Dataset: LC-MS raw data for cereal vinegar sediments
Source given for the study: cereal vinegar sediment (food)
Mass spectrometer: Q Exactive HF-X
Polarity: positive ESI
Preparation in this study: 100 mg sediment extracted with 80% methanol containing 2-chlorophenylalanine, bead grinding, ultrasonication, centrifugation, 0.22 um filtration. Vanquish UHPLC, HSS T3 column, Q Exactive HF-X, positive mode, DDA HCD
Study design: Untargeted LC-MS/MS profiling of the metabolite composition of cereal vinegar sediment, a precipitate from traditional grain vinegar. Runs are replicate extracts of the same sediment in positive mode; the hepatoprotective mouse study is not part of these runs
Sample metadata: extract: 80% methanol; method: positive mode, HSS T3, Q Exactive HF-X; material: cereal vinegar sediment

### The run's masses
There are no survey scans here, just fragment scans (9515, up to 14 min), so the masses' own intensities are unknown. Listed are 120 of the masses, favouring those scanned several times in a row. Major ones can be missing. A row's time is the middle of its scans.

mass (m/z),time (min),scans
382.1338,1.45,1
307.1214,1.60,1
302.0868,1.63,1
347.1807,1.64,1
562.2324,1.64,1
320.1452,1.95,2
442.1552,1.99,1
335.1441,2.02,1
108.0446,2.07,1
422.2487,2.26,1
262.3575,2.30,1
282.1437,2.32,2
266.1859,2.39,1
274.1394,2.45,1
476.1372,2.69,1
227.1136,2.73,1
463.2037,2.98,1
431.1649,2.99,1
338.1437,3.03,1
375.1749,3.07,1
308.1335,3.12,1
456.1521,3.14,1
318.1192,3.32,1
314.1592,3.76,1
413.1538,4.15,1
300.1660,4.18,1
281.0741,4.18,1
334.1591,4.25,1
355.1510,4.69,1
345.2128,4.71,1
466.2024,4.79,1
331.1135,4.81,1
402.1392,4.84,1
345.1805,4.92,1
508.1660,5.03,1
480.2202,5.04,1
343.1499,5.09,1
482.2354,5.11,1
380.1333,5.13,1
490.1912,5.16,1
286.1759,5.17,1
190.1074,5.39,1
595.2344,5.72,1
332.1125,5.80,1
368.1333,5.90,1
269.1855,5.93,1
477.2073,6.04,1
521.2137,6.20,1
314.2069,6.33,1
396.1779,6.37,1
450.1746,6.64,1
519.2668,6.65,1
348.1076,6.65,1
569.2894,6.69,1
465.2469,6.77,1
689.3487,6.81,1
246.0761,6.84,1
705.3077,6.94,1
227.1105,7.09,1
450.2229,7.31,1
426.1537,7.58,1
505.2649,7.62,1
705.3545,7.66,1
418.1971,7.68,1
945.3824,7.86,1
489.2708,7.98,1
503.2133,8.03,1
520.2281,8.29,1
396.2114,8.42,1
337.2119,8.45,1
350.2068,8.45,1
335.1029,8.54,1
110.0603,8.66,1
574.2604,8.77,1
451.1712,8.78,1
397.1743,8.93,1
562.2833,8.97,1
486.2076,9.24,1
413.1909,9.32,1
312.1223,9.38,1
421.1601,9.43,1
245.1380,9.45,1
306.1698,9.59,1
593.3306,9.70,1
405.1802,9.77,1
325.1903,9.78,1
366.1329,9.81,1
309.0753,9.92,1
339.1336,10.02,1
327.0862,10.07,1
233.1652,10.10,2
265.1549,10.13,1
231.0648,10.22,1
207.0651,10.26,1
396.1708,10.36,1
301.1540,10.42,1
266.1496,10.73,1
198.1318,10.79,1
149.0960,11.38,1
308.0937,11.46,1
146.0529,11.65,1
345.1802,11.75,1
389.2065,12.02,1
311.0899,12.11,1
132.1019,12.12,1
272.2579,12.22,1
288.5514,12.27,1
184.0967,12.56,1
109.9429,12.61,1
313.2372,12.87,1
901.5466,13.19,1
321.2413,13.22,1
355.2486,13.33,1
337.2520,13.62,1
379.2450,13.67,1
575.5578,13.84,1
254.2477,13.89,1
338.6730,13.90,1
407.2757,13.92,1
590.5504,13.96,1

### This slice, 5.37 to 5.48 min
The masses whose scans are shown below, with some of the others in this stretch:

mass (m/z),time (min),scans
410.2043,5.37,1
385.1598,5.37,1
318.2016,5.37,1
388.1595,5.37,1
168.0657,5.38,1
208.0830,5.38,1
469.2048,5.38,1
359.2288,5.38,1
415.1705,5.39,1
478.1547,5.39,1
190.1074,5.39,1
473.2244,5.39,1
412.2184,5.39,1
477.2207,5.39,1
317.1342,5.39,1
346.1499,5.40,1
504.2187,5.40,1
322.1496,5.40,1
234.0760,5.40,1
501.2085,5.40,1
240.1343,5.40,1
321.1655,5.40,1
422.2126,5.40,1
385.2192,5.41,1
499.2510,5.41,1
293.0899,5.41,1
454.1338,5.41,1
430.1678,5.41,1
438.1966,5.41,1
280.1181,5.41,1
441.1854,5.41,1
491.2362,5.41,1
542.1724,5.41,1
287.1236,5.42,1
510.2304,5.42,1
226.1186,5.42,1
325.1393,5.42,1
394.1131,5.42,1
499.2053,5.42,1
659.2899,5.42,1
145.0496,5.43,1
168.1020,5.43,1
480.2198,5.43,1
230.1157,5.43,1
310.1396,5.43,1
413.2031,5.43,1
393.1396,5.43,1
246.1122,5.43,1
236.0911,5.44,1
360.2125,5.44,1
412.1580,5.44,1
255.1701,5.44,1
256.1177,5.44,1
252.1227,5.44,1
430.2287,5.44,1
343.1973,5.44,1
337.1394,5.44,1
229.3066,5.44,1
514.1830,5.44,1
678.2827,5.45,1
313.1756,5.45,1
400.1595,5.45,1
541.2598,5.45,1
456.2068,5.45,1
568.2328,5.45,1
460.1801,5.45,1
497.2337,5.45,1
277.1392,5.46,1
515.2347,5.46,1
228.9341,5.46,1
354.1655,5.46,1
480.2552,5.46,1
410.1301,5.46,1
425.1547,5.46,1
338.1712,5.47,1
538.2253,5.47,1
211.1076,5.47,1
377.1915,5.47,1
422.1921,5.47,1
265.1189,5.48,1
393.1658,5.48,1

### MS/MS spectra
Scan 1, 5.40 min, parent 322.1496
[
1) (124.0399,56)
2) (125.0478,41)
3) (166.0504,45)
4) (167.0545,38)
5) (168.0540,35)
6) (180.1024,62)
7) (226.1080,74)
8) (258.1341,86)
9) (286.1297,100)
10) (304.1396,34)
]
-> C13H24NO8+; most likely C13H23NO8 as [M+H]+. No structure assigned. (p = 0.98).
Assigned peaks: 124.0399 C6H6NO2+; 125.0478 C6H7NO2+•; 166.0504 C8H8NO3+; 180.1024 C10H14NO2+; 226.1080 C11H16NO4+; 258.1341 C12H20NO5+ (CH2O2 + H2O lost); 286.1297 C13H20NO6+ (2 H2O lost); 304.1396 C13H22NO7+ (H2O lost)

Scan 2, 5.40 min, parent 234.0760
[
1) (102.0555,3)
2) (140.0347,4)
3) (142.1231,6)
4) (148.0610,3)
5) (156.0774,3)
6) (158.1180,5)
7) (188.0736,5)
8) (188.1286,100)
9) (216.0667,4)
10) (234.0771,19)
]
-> Composition C12H12NO4+; not identified further. Some main peaks are unassigned, so the spectrum may be mixed.

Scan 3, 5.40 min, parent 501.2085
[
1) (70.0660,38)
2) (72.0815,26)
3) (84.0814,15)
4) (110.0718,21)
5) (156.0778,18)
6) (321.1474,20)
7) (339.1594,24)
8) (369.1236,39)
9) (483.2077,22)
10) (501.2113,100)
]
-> Losses from the precursor: C6H12O6 to 321.1474. Small ions: 156.0778 C6H10N3O2+, 110.0718 C5H8N3+, 84.0814 C5H10N+, 72.0815 C4H10N+, 70.0660 C4H8N+. Possible markers: 110.0718 (histidine immonium), 84.0814 (lysine or pipecolate immonium), 70.0660 (proline immonium). No formula scored well. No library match.

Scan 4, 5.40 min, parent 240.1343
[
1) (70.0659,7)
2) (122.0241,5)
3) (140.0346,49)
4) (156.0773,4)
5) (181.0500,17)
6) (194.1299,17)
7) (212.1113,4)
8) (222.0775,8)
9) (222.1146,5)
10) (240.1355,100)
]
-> Best ion formula, uncertain: C11H18N3O3+. (p = 0.84).
Assigned peaks: 70.0659 C4H8N+; 122.0241 C6H4NO2+; 140.0346 C6H6NO3+; 156.0773 C6H10N3O2+ (C5H8O lost); 194.1299 C10H16N3O+ (CH2O2 lost); 240.1355 C11H18N3O3+ (precursor)

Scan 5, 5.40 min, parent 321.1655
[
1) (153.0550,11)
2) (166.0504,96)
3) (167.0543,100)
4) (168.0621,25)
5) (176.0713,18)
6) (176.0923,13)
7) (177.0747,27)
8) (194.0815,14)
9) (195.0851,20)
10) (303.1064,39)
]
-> Best ion formula, uncertain: C13H25N2O7+. This ion alone may not settle the call.

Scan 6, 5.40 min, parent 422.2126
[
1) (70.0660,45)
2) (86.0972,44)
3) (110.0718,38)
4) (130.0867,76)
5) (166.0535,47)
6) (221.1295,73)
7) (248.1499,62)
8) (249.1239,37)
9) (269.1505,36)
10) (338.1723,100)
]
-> Small ions: 130.0867 C6H12NO2+, 110.0718 C5H8N3+, 86.0972 C5H12N+, 70.0660 C4H8N+. Possible markers: 110.0718 (histidine immonium), 86.0972 (leucine or isoleucine immonium), 70.0660 (proline immonium). Formula candidates: C17H32N3O9+, score 0.14. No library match.

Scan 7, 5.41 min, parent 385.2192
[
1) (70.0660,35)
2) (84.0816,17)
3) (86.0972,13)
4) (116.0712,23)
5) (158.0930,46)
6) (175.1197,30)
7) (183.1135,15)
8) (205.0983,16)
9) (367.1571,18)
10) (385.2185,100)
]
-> Small ions: 158.0930 C6H12N3O2+, 116.0712 C5H10NO2+, 86.0972 C5H12N+, 84.0816 C5H10N+, 70.0660 C4H8N+. Possible markers: 86.0972 (leucine or isoleucine immonium), 84.0816 (lysine or pipecolate immonium), 70.0660 (proline immonium). Formula candidates: C16H29N6O5+, score 0.20. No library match.

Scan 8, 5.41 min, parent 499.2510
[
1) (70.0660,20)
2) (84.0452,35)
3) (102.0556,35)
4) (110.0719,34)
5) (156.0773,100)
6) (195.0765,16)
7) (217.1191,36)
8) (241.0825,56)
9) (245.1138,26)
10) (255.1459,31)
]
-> Best ion formula, uncertain: C21H35N6O8+. The call may need more than this one scan. (p = 0.53).
Assigned peaks: 70.0660 C4H8N+; 84.0452 C4H6NO+; 102.0556 C4H8NO2+; 110.0719 C5H8N3+; 156.0773 C6H10N3O2+; 195.0765 C9H11N2O3+; 217.1191 C9H17N2O4+; 241.0825 C10H13N2O5+; 245.1138 C10H17N2O5+

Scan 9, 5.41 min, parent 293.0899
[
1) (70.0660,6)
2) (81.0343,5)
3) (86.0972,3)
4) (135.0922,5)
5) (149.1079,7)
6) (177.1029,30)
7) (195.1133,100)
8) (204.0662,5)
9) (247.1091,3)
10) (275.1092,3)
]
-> Best ion formula, uncertain: C12H18KN2O4+. This ion alone may not settle the call. (p = 0.55).
Assigned peaks: 70.0660 C4H8N+; 81.0343 C5H5O+; 135.0922 C8H11N2+; 149.1079 C9H13N2+; 177.1029 C10H13N2O+; 195.1133 C10H15N2O2+ (C2H3KO2 lost); 204.0662 C11H10NO3+

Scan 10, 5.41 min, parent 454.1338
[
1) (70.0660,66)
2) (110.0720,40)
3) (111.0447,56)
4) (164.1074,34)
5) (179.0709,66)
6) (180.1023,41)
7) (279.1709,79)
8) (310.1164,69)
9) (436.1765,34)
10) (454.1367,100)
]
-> Small ions: 164.1074 C10H14NO+, 111.0447 C6H7O2+, 110.0720 C5H8N3+, 70.0660 C4H8N+. Possible markers: 110.0720 (histidine immonium), 70.0660 (proline immonium). No formula scored well. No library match.

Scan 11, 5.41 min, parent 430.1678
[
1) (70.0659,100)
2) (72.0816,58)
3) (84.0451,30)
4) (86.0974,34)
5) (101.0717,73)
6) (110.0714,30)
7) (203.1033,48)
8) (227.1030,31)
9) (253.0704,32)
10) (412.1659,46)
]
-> Small ions: 110.0714 C5H8N3+, 101.0717 C4H9N2O+, 86.0974 C5H12N+, 84.0451 C4H6NO+, 72.0816 C4H10N+, 70.0659 C4H8N+. Possible markers: 110.0714 (histidine immonium), 86.0974 (leucine or isoleucine immonium), 84.0451 (glutamate or glutamine fragment). No formula scored well. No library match.

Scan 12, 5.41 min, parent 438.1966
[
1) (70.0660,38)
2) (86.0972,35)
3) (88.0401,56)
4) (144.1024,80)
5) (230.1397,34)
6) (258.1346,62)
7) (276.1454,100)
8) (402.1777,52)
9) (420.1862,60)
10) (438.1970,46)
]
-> Best ion formula, uncertain: C18H32NO11+. (p = 0.88).
Assigned peaks: 70.0660 C4H8N+; 86.0972 C5H12N+; 88.0401 C3H6NO2+; 144.1024 C7H14NO2+; 230.1397 C11H20NO4+; 258.1346 C12H20NO5+; 276.1454 C12H22NO6+; 402.1777 C18H28NO9+ (2 H2O lost); 438.1970 C18H32NO11+ (precursor)

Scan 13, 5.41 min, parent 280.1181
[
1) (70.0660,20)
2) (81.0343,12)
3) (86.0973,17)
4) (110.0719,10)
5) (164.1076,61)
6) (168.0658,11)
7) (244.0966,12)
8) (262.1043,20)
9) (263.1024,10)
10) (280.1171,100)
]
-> Small ions: 164.1076 C10H14NO+, 110.0719 C5H8N3+, 86.0973 C5H12N+, 81.0343 C5H5O+, 70.0660 C4H8N+. Possible markers: 110.0719 (histidine immonium), 86.0973 (leucine or isoleucine immonium), 70.0660 (proline immonium). No formula scored well. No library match.

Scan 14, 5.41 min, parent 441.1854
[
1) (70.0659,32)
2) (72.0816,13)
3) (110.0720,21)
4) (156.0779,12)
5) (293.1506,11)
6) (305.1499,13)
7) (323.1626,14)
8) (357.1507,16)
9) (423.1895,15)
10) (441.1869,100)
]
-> Best ion formula, uncertain: C20H29N2O9+. The call may need more than this one scan. (p = 0.57).
Assigned peaks: 70.0659 C4H8N+; 72.0816 C4H10N+; 293.1506 C15H21N2O4+; 305.1499 C16H21N2O4+; 323.1626 C16H23N2O5+; 441.1869 C20H29N2O9+ (precursor)
Chance of each structure for C20H28N2O9 [M+H]+: NC(Cc1ccc(O)cc1)C(=O)N1CCCC1C(=O)OCC1OC(O)C(O)C(O)C1O (0.06); O=C(O)C1CCCN1C(=O)C(Cc1ccc(O)cc1)NCC1(O)OC(CO)C(O)C1O (in silico) (0.04); not listed (0.90)

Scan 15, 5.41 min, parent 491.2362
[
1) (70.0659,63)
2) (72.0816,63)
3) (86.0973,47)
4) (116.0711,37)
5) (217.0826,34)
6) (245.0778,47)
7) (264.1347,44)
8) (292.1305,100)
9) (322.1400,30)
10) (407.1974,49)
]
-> Small ions: 116.0711 C5H10NO2+, 86.0973 C5H12N+, 72.0816 C4H10N+, 70.0659 C4H8N+. Possible markers: 86.0973 (leucine or isoleucine immonium), 70.0659 (proline immonium). No formula scored well. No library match.

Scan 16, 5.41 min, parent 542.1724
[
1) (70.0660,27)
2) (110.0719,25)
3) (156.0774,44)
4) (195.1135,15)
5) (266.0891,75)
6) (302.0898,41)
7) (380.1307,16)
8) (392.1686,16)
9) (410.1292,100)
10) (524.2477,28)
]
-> Small ions: 156.0774 C6H10N3O2+, 110.0719 C5H8N3+, 70.0660 C4H8N+. Possible markers: 110.0719 (histidine immonium), 70.0660 (proline immonium). No formula scored well. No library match.

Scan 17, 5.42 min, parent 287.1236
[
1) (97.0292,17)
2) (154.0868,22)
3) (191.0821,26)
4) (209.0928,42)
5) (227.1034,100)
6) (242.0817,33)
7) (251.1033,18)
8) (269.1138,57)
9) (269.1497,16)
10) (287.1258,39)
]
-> Composition C12H19N2O6+; not identified further. (p = 0.99).
Assigned peaks: 97.0292 C5H5O2+; 154.0868 C8H12NO2+; 191.0821 C10H11N2O2+; 209.0928 C10H13N2O3+ (C2H6O3 lost); 227.1034 C10H15N2O4+ (C2H4O2 lost); 251.1033 C12H15N2O4+ (2 H2O lost); 269.1138 C12H17N2O5+ (H2O lost); 287.1258 C12H19N2O6+ (precursor)

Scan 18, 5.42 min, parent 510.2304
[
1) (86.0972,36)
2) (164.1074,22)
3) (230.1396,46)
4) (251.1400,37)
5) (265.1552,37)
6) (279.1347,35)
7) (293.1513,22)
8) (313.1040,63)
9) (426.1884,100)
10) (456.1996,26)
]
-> Small ions: 164.1074 C10H14NO+, 86.0972 C5H12N+. Possible markers: 86.0972 (leucine or isoleucine immonium). No formula scored well. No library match.

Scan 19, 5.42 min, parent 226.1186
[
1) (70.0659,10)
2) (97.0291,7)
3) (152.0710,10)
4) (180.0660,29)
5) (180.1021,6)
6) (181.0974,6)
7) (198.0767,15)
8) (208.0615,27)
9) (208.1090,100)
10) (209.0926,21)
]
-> Composition C10H16N3O3+; not identified further. (p = 0.95).
Assigned peaks: 70.0659 C4H8N+; 97.0291 C5H5O2+; 152.0710 C8H10NO2+ (C2H6N2O lost); 180.0660 C9H10NO3+ (CH6N2 lost); 181.0974 C9H13N2O2+ (CH3NO lost); 208.1090 C10H14N3O2+ (H2O lost); 209.0926 C10H13N2O3+ (NH3 lost)

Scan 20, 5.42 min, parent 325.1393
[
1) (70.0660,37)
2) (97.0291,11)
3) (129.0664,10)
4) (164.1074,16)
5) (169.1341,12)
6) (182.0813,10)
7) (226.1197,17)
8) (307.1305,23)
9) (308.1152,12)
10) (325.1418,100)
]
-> Composition C15H21N2O6+; not identified further. (p = 0.99).
Assigned peaks: 70.0660 C4H8N+; 97.0291 C5H5O2+; 129.0664 C5H9N2O2+; 164.1074 C10H14NO+; 169.1341 C9H17N2O+; 182.0813 C9H12NO3+; 307.1305 C15H19N2O5+ (H2O lost); 308.1152 C15H18NO6+ (NH3 lost); 325.1418 C15H21N2O6+ (precursor)

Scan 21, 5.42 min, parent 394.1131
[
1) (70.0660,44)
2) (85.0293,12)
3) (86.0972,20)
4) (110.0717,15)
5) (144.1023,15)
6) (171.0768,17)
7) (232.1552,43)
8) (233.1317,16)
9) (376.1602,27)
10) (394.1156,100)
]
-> Small ions: 171.0768 C7H11N2O3+, 144.1023 C7H14NO2+, 110.0717 C5H8N3+, 86.0972 C5H12N+, 85.0293 C4H5O2+, 70.0660 C4H8N+. Possible markers: 110.0717 (histidine immonium), 86.0972 (leucine or isoleucine immonium), 70.0660 (proline immonium). No formula scored well. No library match.

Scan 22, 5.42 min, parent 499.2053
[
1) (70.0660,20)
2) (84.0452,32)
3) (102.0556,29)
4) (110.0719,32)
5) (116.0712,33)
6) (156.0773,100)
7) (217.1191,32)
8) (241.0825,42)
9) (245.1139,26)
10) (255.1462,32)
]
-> Small ions: 156.0773 C6H10N3O2+, 116.0712 C5H10NO2+, 110.0719 C5H8N3+, 102.0556 C4H8NO2+, 84.0452 C4H6NO+, 70.0660 C4H8N+. Possible markers: 110.0719 (histidine immonium), 84.0452 (glutamate or glutamine fragment), 70.0660 (proline immonium). No formula scored well. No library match.

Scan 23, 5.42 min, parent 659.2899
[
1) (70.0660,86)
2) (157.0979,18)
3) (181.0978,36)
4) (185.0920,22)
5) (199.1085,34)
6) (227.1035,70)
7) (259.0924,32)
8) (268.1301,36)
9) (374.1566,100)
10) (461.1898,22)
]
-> Best ion formula, uncertain: C27H43N6O13+. (p = 0.56).
Assigned peaks: 70.0660 C4H8N+; 157.0979 C7H13N2O2+; 181.0978 C9H13N2O2+; 185.0920 C8H13N2O3+; 199.1085 C9H15N2O3+; 227.1035 C10H15N2O4+; 259.0924 C8H13N5O5+•; 268.1301 C12H18N3O4+; 374.1566 C15H24N3O8+; 461.1898 C18H29N4O10+

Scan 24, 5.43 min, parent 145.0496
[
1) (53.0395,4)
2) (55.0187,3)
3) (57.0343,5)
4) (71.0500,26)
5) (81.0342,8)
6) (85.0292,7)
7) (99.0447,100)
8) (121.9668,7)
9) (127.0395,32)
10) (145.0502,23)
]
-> Composition C6H9O4+; not identified further. (p = 1.00).
Assigned peaks: 57.0343 C3H5O+ (C3H4O3 lost); 71.0500 C4H7O+ (C2H2O3 lost); 81.0342 C5H5O+ (CH2O2 + H2O lost); 85.0292 C4H5O2+ (C2H4O2 lost); 99.0447 C5H7O2+ (CH2O2 lost); 127.0395 C6H7O3+ (H2O lost); 145.0502 C6H9O4+ (precursor)

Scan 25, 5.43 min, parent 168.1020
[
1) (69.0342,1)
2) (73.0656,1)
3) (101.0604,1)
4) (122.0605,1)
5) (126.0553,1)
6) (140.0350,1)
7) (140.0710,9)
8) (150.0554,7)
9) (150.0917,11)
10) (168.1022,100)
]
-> Composition C9H14NO2+; not identified further. (p = 0.97).
Assigned peaks: 69.0342 C4H5O+ (C5H9NO lost); 73.0656 C4H9O+ (C5H5NO lost); 101.0604 C5H9O2+ (C4H5N lost); 122.0605 C7H8NO+ (C2H6O lost); 126.0553 C6H8NO2+ (C3H6 lost); 140.0710 C7H10NO2+ (C2H4 lost); 150.0917 C9H12NO+ (H2O lost); 168.1022 C9H14NO2+ (precursor)
Chance of each structure for C9H13NO2 [M+H]+: 4-(3-hydroxypropylamino)phenol, OCCCNc1ccc(O)cc1 (0.24); pyrithyldione, CCC1(CC)C(=O)C=CN=C1O (0.13); not listed (0.63)

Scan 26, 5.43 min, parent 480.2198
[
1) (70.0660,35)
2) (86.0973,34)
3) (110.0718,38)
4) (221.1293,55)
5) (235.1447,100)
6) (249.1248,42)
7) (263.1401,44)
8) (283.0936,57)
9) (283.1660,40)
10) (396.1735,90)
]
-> Small ions: 110.0718 C5H8N3+, 86.0973 C5H12N+, 70.0660 C4H8N+. Possible markers: 110.0718 (histidine immonium), 86.0973 (leucine or isoleucine immonium), 70.0660 (proline immonium). No formula scored well. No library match.

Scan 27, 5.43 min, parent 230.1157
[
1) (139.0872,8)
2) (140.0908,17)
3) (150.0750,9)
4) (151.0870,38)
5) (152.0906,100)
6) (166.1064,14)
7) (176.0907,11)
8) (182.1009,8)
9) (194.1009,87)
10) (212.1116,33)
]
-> Small ions: 151.0870 C8H11N2O+, 139.0872 C7H11N2O+. No formula scored well. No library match.

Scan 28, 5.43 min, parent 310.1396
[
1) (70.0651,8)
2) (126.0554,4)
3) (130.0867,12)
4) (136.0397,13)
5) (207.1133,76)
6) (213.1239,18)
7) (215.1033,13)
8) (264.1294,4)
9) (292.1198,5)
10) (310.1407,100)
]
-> Composition C14H20N3O5+; not identified further. (p = 0.94).
Assigned peaks: 70.0651 C4H8N+; 126.0554 C6H8NO2+; 130.0867 C6H12NO2+; 136.0397 C7H6NO2+; 207.1133 C11H15N2O2+; 213.1239 C10H17N2O3+ (C4H3NO2 lost); 215.1033 C9H15N2O4+ (C5H5NO lost); 310.1407 C14H20N3O5+ (precursor)

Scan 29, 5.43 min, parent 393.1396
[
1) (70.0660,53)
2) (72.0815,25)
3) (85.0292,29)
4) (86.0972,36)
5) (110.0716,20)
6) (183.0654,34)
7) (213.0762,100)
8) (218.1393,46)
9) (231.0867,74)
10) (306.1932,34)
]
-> Small ions: 110.0716 C5H8N3+, 86.0972 C5H12N+, 85.0292 C4H5O2+, 72.0815 C4H10N+, 70.0660 C4H8N+. Possible markers: 110.0716 (histidine immonium), 86.0972 (leucine or isoleucine immonium), 70.0660 (proline immonium). No formula scored well. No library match.

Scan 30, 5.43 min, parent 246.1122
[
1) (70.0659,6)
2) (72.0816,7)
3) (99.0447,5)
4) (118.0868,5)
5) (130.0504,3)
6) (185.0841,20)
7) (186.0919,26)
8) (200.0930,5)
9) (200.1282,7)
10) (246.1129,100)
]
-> Best ion formula, uncertain: C14H16NO3+. (p = 0.82).
Assigned peaks: 70.0659 C4H8N+; 72.0816 C4H10N+; 99.0447 C5H7O2+; 130.0504 C5H8NO3+; 185.0841 C12H11NO+•; 186.0919 C12H12NO+ (C2H4O2 lost); 246.1129 C14H16NO3+ (precursor)

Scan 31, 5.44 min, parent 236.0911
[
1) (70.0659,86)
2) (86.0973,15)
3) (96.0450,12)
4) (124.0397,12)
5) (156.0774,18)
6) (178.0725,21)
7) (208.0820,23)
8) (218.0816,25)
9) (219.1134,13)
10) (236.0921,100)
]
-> Composition C12H14NO4+; not identified further. A better scan would help confirm this. (p = 0.94).
Assigned peaks: 70.0659 C4H8N+; 96.0450 C5H6NO+; 124.0397 C6H6NO2+; 218.0816 C12H12NO3+ (H2O lost); 236.0921 C12H14NO4+ (precursor)

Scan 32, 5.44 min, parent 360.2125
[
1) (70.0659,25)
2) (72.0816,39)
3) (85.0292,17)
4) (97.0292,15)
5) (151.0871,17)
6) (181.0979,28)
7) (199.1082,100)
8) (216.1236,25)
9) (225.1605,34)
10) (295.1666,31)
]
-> C16H30N3O6+; most likely C16H29N3O6 as [M+H]+. No structure assigned. (p = 0.81).
Assigned peaks: 70.0659 C4H8N+; 72.0816 C4H10N+; 85.0292 C4H5O2+; 97.0292 C5H5O2+; 151.0871 C8H11N2O+; 181.0979 C9H13N2O2+; 199.1082 C9H15N2O3+; 216.1236 C10H18NO4+; 225.1605 C12H21N2O2+; 295.1666 C15H23N2O4+

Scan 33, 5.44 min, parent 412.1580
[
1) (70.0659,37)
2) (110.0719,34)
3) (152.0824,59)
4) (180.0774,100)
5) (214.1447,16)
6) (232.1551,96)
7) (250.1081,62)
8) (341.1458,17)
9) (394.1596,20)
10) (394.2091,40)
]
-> Small ions: 152.0824 C7H10N3O+, 110.0719 C5H8N3+, 70.0659 C4H8N+. Possible markers: 110.0719 (histidine immonium), 70.0659 (proline immonium). No formula scored well. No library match.

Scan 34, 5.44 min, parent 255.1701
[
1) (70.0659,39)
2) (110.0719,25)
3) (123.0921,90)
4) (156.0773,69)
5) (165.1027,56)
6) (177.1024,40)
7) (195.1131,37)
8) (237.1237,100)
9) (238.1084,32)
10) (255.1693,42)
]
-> Best ion formula, uncertain: C13H23N2O3+. The call may need more than this one scan. (p = 0.78).
Assigned peaks: 70.0659 C4H8N+; 123.0921 C7H11N2+; 165.1027 C9H13N2O+ (C4H10O2 lost); 177.1024 C10H13N2O+; 195.1131 C10H15N2O2+ (C3H8O lost); 255.1693 C13H23N2O3+ (precursor)

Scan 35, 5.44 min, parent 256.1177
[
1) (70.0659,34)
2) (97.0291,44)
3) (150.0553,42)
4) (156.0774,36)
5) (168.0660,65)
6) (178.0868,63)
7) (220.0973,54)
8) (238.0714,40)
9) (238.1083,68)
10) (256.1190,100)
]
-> Composition C12H18NO5+; not identified further. (p = 0.94).
Assigned peaks: 70.0659 C4H8N+; 97.0291 C5H5O2+; 150.0553 C8H8NO2+; 168.0660 C8H10NO3+ (C4H8O2 lost); 178.0868 C10H12NO2+ (C2H6O3 lost); 220.0973 C12H14NO3+ (2 H2O lost); 238.1083 C12H16NO4+ (H2O lost); 256.1190 C12H18NO5+ (precursor)
Chance of each structure for C12H17NO5 [M+H]+: Rubrobramide, CC(C)CC12NC(=O)C3(O)C(=O)CC(C)(OC13)O2 (0.38); CC1=CC(=O)C2(O1)C(=O)NC(O)(CC(C)C)C2O (0.14); CCC(C)C12NC(=O)C3(O)C(=O)CC(C)(OC31)O2 (0.04); not listed (0.44)

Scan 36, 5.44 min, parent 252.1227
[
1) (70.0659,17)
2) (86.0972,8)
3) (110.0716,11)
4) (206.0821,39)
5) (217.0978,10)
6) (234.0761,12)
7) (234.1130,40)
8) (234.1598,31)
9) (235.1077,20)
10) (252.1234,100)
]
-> Composition C13H18NO4+; not identified further. (p = 0.99).
Assigned peaks: 70.0659 C4H8N+; 86.0972 C5H12N+; 206.0821 C11H12NO3+ (C2H6O lost); 234.1130 C13H16NO3+ (H2O lost); 252.1234 C13H18NO4+ (precursor)

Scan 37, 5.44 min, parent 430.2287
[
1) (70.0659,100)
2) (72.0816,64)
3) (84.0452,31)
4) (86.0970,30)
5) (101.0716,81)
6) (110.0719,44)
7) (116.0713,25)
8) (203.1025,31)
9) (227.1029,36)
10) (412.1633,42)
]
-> Best ion formula, uncertain: C18H32N5O7+. (p = 0.56).
Assigned peaks: 70.0659 C4H8N+; 72.0816 C4H10N+; 84.0452 C4H6NO+; 86.0970 C5H12N+; 101.0716 C4H9N2O+; 110.0719 C5H8N3+; 116.0713 C5H10NO2+; 227.1029 C10H15N2O4+

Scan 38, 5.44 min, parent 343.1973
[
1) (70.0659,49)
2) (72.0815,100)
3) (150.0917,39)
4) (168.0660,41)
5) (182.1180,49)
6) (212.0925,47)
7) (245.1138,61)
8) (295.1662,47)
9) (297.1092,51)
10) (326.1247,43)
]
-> Small ions: 168.0660 C8H10NO3+, 150.0917 C9H12NO+, 72.0815 C4H10N+, 70.0659 C4H8N+. Possible markers: 70.0659 (proline immonium). No formula scored well. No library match.

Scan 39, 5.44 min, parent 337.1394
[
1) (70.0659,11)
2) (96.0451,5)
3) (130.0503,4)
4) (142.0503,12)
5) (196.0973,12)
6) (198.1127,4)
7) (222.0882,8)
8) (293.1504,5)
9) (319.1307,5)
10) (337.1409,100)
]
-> Best ion formula, uncertain: C16H21N2O6+. A better scan would help confirm this. (p = 0.78).
Assigned peaks: 70.0659 C4H8N+; 96.0451 C5H6NO+; 130.0503 C5H8NO3+; 142.0503 C6H8NO3+; 196.0973 C10H14NO3+; 198.1127 C10H16NO3+; 293.1504 C15H21N2O4+ (CO2 lost); 319.1307 C16H19N2O5+ (H2O lost); 337.1409 C16H21N2O6+ (precursor)

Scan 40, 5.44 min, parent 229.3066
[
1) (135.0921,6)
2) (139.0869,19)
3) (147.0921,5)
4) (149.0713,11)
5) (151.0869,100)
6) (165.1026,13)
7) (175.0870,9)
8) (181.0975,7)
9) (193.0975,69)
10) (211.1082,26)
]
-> No formula scored well. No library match.

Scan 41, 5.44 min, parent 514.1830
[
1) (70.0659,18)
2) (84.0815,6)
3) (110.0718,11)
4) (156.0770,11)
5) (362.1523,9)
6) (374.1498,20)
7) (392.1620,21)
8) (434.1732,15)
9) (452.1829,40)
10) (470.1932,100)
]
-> Small ions: 156.0770 C6H10N3O2+, 110.0718 C5H8N3+, 84.0815 C5H10N+, 70.0659 C4H8N+. Possible markers: 70.0659 (proline immonium). No formula scored well. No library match.

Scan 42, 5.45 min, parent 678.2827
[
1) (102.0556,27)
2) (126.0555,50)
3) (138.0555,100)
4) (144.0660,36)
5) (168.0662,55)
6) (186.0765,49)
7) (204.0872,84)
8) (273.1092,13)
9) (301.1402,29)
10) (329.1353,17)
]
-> Composition C27H44N5O15+; not identified further. (p = 1.00).
Assigned peaks: 102.0556 C4H8NO2+; 126.0555 C6H8NO2+; 138.0555 C7H8NO2+; 144.0660 C6H10NO3+; 168.0662 C8H10NO3+; 186.0765 C8H12NO4+; 204.0872 C8H14NO5+; 273.1092 C11H17N2O6+; 301.1402 C13H21N2O6+; 329.1353 C14H21N2O7+

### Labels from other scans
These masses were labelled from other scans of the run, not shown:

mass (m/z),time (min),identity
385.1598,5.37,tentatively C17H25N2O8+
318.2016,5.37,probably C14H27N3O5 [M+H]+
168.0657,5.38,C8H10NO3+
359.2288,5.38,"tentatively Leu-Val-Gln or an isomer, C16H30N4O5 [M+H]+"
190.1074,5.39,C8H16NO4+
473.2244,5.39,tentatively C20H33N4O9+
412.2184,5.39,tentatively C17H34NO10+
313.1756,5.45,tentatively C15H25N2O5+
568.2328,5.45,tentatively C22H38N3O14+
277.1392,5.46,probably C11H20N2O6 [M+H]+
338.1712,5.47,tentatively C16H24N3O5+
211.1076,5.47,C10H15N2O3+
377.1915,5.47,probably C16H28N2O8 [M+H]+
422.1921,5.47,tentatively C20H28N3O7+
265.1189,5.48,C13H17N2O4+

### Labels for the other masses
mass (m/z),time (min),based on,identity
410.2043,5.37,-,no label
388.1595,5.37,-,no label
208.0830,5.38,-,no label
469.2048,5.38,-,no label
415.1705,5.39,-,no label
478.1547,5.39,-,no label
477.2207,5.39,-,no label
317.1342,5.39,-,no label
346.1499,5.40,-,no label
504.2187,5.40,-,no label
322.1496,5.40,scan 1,probably C13H23NO8 [M+H]+
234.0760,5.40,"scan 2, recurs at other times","probably C12H12NO4+ (the spectrum may be mixed) (perhaps background, or a peak's tail)"
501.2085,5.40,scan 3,no label
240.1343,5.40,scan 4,tentatively C11H18N3O3+
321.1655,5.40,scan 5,tentatively C13H25N2O7+
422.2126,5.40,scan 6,no label
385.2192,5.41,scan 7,no label
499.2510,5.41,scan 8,tentatively C21H35N6O8+
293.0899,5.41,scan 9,tentatively C12H18KN2O4+
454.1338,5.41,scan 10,no label
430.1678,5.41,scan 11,no label
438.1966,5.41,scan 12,tentatively C18H32NO11+
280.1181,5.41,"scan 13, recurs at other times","no label (perhaps background, or a peak's tail)"
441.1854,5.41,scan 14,tentatively C20H29N2O9+
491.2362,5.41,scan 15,no label
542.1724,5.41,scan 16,no label
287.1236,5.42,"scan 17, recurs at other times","C12H19N2O6+ (perhaps background, or a peak's tail)"
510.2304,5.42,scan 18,no label
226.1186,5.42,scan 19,C10H16N3O3+
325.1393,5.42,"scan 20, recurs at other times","C15H21N2O6+ (perhaps background, or a peak's tail)"
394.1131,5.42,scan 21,no label
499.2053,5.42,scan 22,no label
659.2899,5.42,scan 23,tentatively C27H43N6O13+
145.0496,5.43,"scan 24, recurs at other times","C6H9O4+ (perhaps background, or a peak's tail)"
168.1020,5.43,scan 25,C9H14NO2+
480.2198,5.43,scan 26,no label
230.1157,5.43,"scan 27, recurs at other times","no label (perhaps background, or a peak's tail)"
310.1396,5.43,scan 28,C14H20N3O5+
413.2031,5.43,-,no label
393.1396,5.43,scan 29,no label
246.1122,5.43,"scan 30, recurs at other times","tentatively C14H16NO3+ (perhaps background, or a peak's tail)"
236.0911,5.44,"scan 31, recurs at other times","probably C12H14NO4+ (perhaps background, or a peak's tail)"
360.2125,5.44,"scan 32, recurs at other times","probably C16H29N3O6 [M+H]+ (perhaps background, or a peak's tail)"
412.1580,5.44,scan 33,no label
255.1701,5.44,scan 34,tentatively C13H23N2O3+
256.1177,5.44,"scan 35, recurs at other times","C12H18NO5+ (perhaps background, or a peak's tail)"
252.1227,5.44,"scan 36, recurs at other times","C13H18NO4+ (perhaps background, or a peak's tail)"
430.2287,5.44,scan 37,tentatively C18H32N5O7+
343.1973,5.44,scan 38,no label
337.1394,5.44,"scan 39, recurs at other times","tentatively C16H21N2O6+ (perhaps background, or a peak's tail)"
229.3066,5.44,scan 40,no label
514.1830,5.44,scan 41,no label
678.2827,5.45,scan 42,C27H44N5O15+
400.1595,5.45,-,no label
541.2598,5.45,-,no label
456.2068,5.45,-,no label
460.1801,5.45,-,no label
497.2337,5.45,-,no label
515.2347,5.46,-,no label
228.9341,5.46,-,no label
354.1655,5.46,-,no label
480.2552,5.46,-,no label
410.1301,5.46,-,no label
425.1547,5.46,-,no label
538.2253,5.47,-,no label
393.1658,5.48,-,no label